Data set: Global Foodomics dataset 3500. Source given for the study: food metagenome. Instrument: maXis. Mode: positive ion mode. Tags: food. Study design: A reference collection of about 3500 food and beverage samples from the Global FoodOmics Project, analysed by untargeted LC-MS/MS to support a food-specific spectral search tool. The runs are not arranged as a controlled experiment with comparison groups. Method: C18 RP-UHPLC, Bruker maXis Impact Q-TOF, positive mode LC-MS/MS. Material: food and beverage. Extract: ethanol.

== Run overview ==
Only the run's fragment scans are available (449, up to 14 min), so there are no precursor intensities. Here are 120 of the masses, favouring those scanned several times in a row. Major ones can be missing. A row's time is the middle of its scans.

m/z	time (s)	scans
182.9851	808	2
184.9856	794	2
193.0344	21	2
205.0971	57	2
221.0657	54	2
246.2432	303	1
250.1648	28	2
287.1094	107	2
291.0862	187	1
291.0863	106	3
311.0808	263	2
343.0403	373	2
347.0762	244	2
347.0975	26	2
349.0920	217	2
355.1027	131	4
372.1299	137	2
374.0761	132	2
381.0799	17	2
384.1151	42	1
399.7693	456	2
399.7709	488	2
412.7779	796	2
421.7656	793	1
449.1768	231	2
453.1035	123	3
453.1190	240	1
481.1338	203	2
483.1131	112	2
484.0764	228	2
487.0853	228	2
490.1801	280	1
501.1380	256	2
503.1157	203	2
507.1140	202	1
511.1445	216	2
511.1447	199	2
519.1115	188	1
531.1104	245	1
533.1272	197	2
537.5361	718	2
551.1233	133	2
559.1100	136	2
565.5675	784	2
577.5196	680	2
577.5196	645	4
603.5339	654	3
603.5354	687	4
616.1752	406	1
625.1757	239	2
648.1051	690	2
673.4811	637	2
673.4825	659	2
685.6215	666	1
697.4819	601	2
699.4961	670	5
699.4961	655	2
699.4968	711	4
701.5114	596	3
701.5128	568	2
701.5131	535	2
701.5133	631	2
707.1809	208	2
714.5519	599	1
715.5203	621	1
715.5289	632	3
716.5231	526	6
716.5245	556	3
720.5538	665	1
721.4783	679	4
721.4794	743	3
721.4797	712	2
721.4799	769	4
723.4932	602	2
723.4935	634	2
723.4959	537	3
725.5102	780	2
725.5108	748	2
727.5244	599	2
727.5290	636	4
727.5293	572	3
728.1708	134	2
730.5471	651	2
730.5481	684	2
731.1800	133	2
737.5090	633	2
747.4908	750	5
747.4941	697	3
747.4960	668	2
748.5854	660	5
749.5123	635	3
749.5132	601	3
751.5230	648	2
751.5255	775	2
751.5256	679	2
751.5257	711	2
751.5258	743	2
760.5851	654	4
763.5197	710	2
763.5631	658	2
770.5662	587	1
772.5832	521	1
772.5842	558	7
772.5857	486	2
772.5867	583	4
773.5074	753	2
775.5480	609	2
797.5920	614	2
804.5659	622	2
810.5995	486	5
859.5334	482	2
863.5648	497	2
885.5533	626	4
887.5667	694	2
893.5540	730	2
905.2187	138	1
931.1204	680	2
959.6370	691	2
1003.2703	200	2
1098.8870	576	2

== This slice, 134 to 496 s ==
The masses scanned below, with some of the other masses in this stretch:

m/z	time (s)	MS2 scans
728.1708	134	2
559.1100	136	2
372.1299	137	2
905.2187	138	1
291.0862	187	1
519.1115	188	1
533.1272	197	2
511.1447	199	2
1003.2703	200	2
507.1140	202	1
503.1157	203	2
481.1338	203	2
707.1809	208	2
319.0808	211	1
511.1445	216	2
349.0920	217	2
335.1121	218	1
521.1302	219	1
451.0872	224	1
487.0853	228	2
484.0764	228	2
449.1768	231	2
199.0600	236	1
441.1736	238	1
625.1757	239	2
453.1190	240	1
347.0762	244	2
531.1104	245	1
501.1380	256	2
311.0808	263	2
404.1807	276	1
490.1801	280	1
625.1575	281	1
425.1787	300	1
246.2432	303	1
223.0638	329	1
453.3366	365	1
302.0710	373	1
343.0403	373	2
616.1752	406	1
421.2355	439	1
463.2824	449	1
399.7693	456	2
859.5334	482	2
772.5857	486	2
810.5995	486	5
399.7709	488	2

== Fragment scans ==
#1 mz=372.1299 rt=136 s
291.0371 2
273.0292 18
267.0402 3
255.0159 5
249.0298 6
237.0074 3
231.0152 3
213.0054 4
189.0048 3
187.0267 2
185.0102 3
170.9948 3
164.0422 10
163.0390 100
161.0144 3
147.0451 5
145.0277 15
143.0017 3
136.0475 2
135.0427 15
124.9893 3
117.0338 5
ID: Tentatively Chlorogenic Acid, O=C(C=Cc1ccc(O)c(O)c1)OC1CC(O)(C(=O)O)CC(O)C1O or a related isomer (C16H18O9, [M+NH4]+). This ion alone may not settle the call. (p = 0.63).
Peak assignments: 163.0390 = C9H7O3+ | 147.0451 = C9H7O2+ | 145.0277 = C9H5O2+ | 117.0338 = C8H5O+

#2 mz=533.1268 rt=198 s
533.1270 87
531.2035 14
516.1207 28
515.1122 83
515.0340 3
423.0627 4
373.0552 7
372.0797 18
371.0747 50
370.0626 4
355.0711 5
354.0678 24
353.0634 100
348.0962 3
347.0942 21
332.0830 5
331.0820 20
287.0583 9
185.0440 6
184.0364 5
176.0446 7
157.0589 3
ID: Ion C23H26NaO13+, likely [M+Na]+ of C23H26O13; structure open. (p = 0.97).
Peak assignments: 533.1270 = C23H26NaO13+ precursor | 371.0747 = C17H16NaO8+ | 353.0634 = C17H14NaO7+ | 347.0942 = C12H20NaO10+ | 331.0820 = C17H15O7+ | 185.0440 = C8H9O5+

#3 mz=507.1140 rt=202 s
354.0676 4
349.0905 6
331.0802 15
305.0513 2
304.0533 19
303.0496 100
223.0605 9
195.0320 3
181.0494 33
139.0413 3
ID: Ion formula C23H23O13+; adduct and structure open. (p = 1.00).
Peak assignments: 303.0496 = C15H11O7+ | 223.0605 = C11H11O5+ | 181.0494 = C9H9O4+

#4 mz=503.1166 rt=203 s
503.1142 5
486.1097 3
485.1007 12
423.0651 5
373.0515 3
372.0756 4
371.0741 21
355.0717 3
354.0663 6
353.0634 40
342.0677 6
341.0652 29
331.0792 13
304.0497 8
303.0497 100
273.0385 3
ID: Ion C22H24NaO12+, likely [M+Na]+ of C22H24O12; structure open. This ion alone may not settle the call. (p = 0.92).
Peak assignments: 503.1142 = C22H24NaO12+ precursor | 371.0741 = C17H16NaO8+ | 353.0634 = C17H14NaO7+ | 331.0792 = C15H16NaO7+ | 303.0497 = C15H11O7+

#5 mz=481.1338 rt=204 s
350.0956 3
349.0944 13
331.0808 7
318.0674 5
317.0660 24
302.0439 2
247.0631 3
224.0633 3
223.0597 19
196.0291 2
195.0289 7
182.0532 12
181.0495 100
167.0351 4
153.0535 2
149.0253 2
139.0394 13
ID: Comes out with scan 4, and the two masses fit one molecule, C22H24O12, as [M+Na]+ there and [M+H]+ here. So this ion is probably C22H25O12+.
Peak assignments: 331.0808 = C17H15O7+ | 317.0660 = C16H13O7+ | 223.0597 = C11H11O5+ | 195.0289 = C9H7O5+ | 181.0495 = C9H9O4+ | 167.0351 = C8H7O4+ | 139.0394 = C7H7O3+

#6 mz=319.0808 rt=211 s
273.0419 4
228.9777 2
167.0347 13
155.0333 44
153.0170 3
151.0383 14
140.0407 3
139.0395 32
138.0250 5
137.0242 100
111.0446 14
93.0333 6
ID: Ion C16H15O7+, likely [M+H]+ of C16H14O7; structure open. (p = 0.99).
Peak assignments: 167.0347 = C8H7O4+ | 155.0333 = C7H7O4+ | 151.0383 = C8H7O3+ | 139.0395 = C7H7O3+ | 137.0242 = C7H5O3+ | 111.0446 = C6H7O2+ | 93.0333 = C6H5O+

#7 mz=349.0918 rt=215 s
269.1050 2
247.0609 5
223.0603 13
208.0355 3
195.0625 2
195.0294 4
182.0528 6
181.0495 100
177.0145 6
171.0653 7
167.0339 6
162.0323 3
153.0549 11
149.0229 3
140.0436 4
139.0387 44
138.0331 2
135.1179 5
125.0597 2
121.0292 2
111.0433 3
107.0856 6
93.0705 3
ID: Ion C17H17O8+, likely [M+H]+ of C17H16O8; structure open. (p = 0.97).
Structure candidates for C17H16O8 [M+H]+, most likely first: 0.10 2-(4-hydroxy-3,5-dimethoxyphenyl)chromene-2,3,5,7-tetrol, COc1cc(C2(O)Oc3cc(O)cc(O)c3C=C2O)cc(OC)c1O | 0.03 COc1cc(OC)c2c(c1)OC(c1cc(O)c(O)c(O)c1)C(O)C2=O | 0.87 something else
Peak assignments: 247.0609 = C13H11O5+ | 223.0603 = C11H11O5+ | 195.0294 = C9H7O5+ | 181.0495 = C9H9O4+ | 171.0653 = C8H11O4+ | 167.0339 = C8H7O4+ | 153.0549 = C8H9O3+ | 139.0387 = C7H7O3+ | 107.0856 = C8H11+

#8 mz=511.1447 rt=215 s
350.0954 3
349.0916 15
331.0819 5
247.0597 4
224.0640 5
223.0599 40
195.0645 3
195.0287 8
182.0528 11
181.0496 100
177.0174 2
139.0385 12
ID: Ion C23H27O13+, likely [M+H]+ of C23H26O13; structure open. (p = 0.99).
Structure candidates for C23H26O13 [M+H]+, most likely first: 0.10 COc1cc(C(=O)C(=Cc2c(O)cc(O)cc2O)OC2OC(CO)C(O)C(O)C2O)cc(OC)c1O | 0.90 something else
Peak assignments: 349.0916 = C17H17O8+ | 331.0819 = C17H15O7+ | 247.0597 = C13H11O5+ | 223.0599 = C11H11O5+ | 195.0287 = C9H7O5+ | 181.0496 = C9H9O4+ | 139.0385 = C7H7O3+

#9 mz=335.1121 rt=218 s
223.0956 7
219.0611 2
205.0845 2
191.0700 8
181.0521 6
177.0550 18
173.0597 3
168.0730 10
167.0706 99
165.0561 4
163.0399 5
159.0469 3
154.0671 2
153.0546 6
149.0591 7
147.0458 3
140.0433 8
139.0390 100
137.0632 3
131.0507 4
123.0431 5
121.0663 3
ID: Ion C17H19O7+, likely [M+H]+ of C17H18O7; structure open. (p = 0.97). Class: Flavonoids.
Structure candidates for C17H18O7 [M+H]+, most likely first: 0.35 COc1cc(C2Oc3cc(O)cc(O)c3CC2O)cc(OC)c1O | 0.04 COc1cc(C2Oc3cc(O)cc(O)c3CC2O)cc(O)c1OC (in silico) | 0.04 COc1cc(OC)c2c(c1)OC(c1cc(O)c(O)c(O)c1)C(O)C2 | 0.57 something else
Peak assignments: 191.0700 = C11H11O3+ | 177.0550 = C10H9O3+ | 167.0706 = C9H11O3+ | 163.0399 = C9H7O3+ | 153.0546 = C8H9O3+ | 149.0591 = C9H9O2+ | 139.0390 = C7H7O3+

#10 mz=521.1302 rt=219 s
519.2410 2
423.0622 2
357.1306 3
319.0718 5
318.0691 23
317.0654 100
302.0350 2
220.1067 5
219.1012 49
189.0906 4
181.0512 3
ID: Ion C24H25O13+, likely [M+H]+ of C24H24O13; structure open. (p = 0.72). Class: Flavonoids.
Peak assignments: 317.0654 = C16H13O7+ | 219.1012 = C13H15O3+ | 189.0906 = C12H13O2+

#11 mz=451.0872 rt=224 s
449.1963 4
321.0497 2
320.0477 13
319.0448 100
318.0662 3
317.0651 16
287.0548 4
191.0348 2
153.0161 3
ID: Tentatively Myricetin-3-O-xyloside, O=c1c(OC2OCC(O)C(O)C2O)c(-c2cc(O)c(O)c(O)c2)oc2cc(O)cc(O)c12 or a related isomer (C20H18O12, [M+H]+). (p = 0.64).
Peak assignments: 319.0448 = C15H11O8+ | 317.0651 = C16H13O7+

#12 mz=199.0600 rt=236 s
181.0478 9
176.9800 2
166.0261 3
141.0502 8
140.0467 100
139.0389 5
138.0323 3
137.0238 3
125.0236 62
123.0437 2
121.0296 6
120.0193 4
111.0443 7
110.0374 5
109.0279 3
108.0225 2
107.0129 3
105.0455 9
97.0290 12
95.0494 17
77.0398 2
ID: C9H10O5, [M+H]+: Syringic acid or an isomer (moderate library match). COc1cc(C(=O)O)cc(OC)c1O.
Peak assignments: 140.0467 = C7H8O3+• | 125.0236 = C6H5O3+ (C3H6O2 lost) | 123.0437 = C7H7O2+ (C2H4O3 lost) | 121.0296 = C7H5O2+ (C2H6O3 lost) | 111.0443 = C6H7O2+ (C3H4O3 lost) | 97.0290 = C5H5O2+ | 95.0494 = C6H7O+

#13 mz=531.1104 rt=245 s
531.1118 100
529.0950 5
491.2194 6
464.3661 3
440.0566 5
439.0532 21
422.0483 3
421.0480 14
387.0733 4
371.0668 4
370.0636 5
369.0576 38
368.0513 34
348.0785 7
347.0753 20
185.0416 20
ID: Likely Syringetin-3-O-glucoside, COc1cc(-c2oc3cc(O)cc(O)c3c(=O)c2OC2OC(CO)C(O)C(O)C2O)cc(OC)c1O or a close isomer (C23H24O13, [M+Na]+). (p = 0.80). Class: Flavonoids.
Peak assignments: 531.1118 = C23H24NaO13+ precursor | 439.0532 = C18H15O13+ (C5H9Na lost) | 387.0733 = C19H15O9+ | 369.0576 = C17H14NaO8+ | 368.0513 = C17H13NaO8+• | 185.0416 = C6H10NaO5+

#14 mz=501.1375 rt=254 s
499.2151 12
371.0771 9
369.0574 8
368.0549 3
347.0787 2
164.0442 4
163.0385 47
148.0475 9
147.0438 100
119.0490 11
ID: Ion C25H25O11+, likely [M+H]+ of C25H24O11; structure open. (p = 0.97).
Structure candidates for C25H24O11 [M+H]+, most likely first: 0.06 O=C(C=Cc1ccc(O)c(O)c1)OC1CC(O)(C(=O)O)CC(O)C1OC(=O)C=Cc1ccc(O)cc1 | 0.06 O=C(C=Cc1cccc(O)c1)OC1CC(O)(C(=O)O)CC(O)C1OC(=O)C=Cc1ccc(O)c(O)c1 | 0.88 something else
Peak assignments: 371.0771 = C19H15O8+ | 163.0385 = C9H7O3+ | 147.0438 = C9H7O2+ | 119.0490 = C8H7O+

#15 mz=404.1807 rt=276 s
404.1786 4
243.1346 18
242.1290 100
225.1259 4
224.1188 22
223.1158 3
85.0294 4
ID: Ion C20H26N3O6+, likely [M+H]+ of C20H25N3O6; structure open. (p = 0.73).
Peak assignments: 404.1786 = C20H26N3O6+ precursor | 242.1290 = C14H16N3O+ | 224.1188 = C14H14N3+ | 85.0294 = C4H5O2+

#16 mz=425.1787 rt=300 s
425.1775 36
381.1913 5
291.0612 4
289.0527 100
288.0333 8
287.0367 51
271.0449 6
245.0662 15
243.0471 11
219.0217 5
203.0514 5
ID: Ion C19H30NaO9+, likely [M+Na]+ of C19H30O9; structure open. (p = 0.97).
Structure candidates for C19H30O9 [M+Na]+, most likely first: 0.49 C=CC(C)(CCC=C(C)C)OC1OC(COC(=O)CC(=O)O)C(O)C(O)C1O | 0.18 CC(C)=CCCC(C)=CCOC1OC(COC(=O)CC(=O)O)C(O)C(O)C1O | 0.33 something else
Peak assignments: 425.1775 = C19H30NaO9+ precursor | 289.0527 = C9H14NaO9+ | 287.0367 = C9H12NaO9+ | 271.0449 = C11H11O8+ | 245.0662 = C10H13O7+ | 243.0471 = C8H12NaO7+

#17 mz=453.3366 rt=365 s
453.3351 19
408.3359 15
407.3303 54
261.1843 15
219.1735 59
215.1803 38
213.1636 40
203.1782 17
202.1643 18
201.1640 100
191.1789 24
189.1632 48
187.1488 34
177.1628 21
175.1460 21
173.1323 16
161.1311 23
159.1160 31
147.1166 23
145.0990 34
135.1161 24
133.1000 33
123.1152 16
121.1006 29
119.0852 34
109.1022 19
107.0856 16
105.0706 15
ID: Ion formula C30H45O3+; adduct and structure open. (p = 1.00).
Peak assignments: 453.3351 = C30H45O3+ precursor | 407.3303 = C29H43O+ (CH2O2 lost) | 261.1843 = C17H25O2+ | 215.1803 = C16H23+ | 213.1636 = C16H21+ | 201.1640 = C15H21+ | 191.1789 = C14H23+ | 189.1632 = C14H21+ | 187.1488 = C14H19+ | 173.1323 = C13H17+ | 147.1166 = C11H15+ | 135.1161 = C10H15+ | 121.1006 = C9H13+ | 119.0852 = C9H11+ | 109.1022 = C8H13+ | 107.0856 = C8H11+ | 105.0706 = C8H9+

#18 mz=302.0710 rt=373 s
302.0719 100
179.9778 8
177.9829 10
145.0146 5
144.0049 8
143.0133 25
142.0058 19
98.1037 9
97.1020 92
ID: Likely Fenhexamid, CC1(C(=O)Nc2ccc(O)c(Cl)c2Cl)CCCCC1 (C14H17Cl2NO2, [M+H]+). (p = 0.73).
Structure candidates for C14H17Cl2NO2 [M+H]+, most likely first: 0.73 Fenhexamid, CC1(C(=O)Nc2ccc(O)c(Cl)c2Cl)CCCCC1 | 0.10 CC1(C(=O)Nc2cc(Cl)c(O)c(Cl)c2)CCCCC1 | 0.17 something else
Peak assignments: 302.0719 = C14H18Cl2NO2+ precursor | 177.9829 = C6H6Cl2NO+ | 142.0058 = C6H5ClNO+ | 97.1020 = C7H13+

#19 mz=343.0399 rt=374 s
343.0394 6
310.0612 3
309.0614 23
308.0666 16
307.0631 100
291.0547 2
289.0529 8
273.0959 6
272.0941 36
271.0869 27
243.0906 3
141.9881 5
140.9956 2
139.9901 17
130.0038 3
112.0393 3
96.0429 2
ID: [M+H]+ of C18H12Cl2N2O: Boscalid, O=C(Nc1ccccc1-c1ccc(Cl)cc1)c1cccnc1Cl. (p = 0.91). Class: Benzene and substituted derivatives.
Structure candidates for C18H12Cl2N2O [M+H]+, most likely first: 0.91 Boscalid, O=C(Nc1ccccc1-c1ccc(Cl)cc1)c1cccnc1Cl | 0.09 something else
Peak assignments: 343.0394 = C18H13Cl2N2O+ precursor | 307.0631 = C18H12ClN2O+ (HCl lost) | 289.0529 = C18H10ClN2+ | 139.9901 = C6H3ClNO+

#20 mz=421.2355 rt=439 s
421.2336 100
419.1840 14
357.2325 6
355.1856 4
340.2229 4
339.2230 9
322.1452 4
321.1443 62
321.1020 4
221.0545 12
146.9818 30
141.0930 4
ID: Tentative composition C25H34NaO4+. This ion alone may not settle the call.

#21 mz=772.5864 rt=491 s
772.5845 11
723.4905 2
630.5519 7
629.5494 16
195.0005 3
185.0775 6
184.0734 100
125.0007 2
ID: Ion formula C43H83NO8P+; adduct and structure open. (p = 0.99).
Peak assignments: 772.5845 = C43H83NO8P+ precursor | 629.5494 = C41H73O4+ | 184.0734 = C5H15NO4P+

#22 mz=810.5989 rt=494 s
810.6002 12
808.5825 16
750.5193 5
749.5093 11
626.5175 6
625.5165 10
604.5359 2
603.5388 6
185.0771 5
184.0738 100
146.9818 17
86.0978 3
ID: Ion C46H85NO8P+, likely [M+H]+ of C46H84NO8P; structure open. (p = 0.94).
Peak assignments: 810.6002 = C46H85NO8P+ precursor | 626.5175 = C40H68NO4+ | 625.5165 = C34H74O7P+ | 184.0738 = C5H15NO4P+

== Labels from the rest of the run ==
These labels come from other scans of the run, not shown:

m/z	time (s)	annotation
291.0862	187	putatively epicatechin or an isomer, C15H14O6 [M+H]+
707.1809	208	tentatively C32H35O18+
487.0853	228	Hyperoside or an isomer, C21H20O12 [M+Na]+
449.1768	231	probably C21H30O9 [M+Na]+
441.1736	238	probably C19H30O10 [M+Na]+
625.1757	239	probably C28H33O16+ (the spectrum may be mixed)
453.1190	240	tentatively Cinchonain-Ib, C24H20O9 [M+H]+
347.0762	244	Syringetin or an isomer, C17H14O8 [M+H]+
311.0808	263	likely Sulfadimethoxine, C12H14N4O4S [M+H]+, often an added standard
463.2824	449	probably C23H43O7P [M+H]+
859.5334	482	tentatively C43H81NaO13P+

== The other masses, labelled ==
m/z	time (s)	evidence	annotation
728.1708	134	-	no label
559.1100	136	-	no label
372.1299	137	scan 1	tentatively Chlorogenic Acid or an isomer, C16H18O9 [M+NH4]+
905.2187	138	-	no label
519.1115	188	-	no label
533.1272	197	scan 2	probably C23H26O13 [M+Na]+
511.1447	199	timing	probably [M+H]+ of the molecule that gives 533.1272 (C23H26O13)
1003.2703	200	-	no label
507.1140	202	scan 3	C23H23O13+
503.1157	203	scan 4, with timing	probably [M+Na]+ of the molecule that gives 481.1338 (C22H24O12)
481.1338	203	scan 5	probably C22H24O12 [M+H]+
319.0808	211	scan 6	probably C16H14O7 [M+H]+
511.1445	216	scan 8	probably C23H26O13 [M+H]+
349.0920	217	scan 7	probably C17H16O8 [M+H]+
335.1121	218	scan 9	probably C17H18O7 [M+H]+
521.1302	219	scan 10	probably C24H24O13 [M+H]+
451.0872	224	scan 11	tentatively Myricetin-3-O-xyloside or an isomer, C20H18O12 [M+H]+
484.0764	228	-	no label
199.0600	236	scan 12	tentatively Syringic acid or an isomer, C9H10O5 [M+H]+
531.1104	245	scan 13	likely Syringetin-3-O-glucoside or an isomer, C23H24O13 [M+Na]+
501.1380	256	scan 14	probably C25H24O11 [M+H]+
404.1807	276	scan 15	probably C20H25N3O6 [M+H]+
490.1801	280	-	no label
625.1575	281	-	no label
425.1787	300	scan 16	probably C19H30O9 [M+Na]+
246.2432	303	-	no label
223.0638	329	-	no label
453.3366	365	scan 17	C30H45O3+
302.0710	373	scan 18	likely Fenhexamid, C14H17Cl2NO2 [M+H]+
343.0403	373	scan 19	Boscalid, C18H12Cl2N2O [M+H]+
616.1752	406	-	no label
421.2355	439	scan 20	tentatively C25H34NaO4+
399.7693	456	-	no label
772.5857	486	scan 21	C43H83NO8P+
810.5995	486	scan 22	probably C46H84NO8P [M+H]+
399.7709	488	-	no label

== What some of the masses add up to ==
- At 197 s, 2 masses probably come from one molecule, C23H26O13: 533.1272 [M+Na]+ and 511.1447 [M+H]+.
- At 203 s, 2 masses probably come from one molecule, C22H24O12: 481.1338 [M+H]+ and 503.1157 [M+Na]+.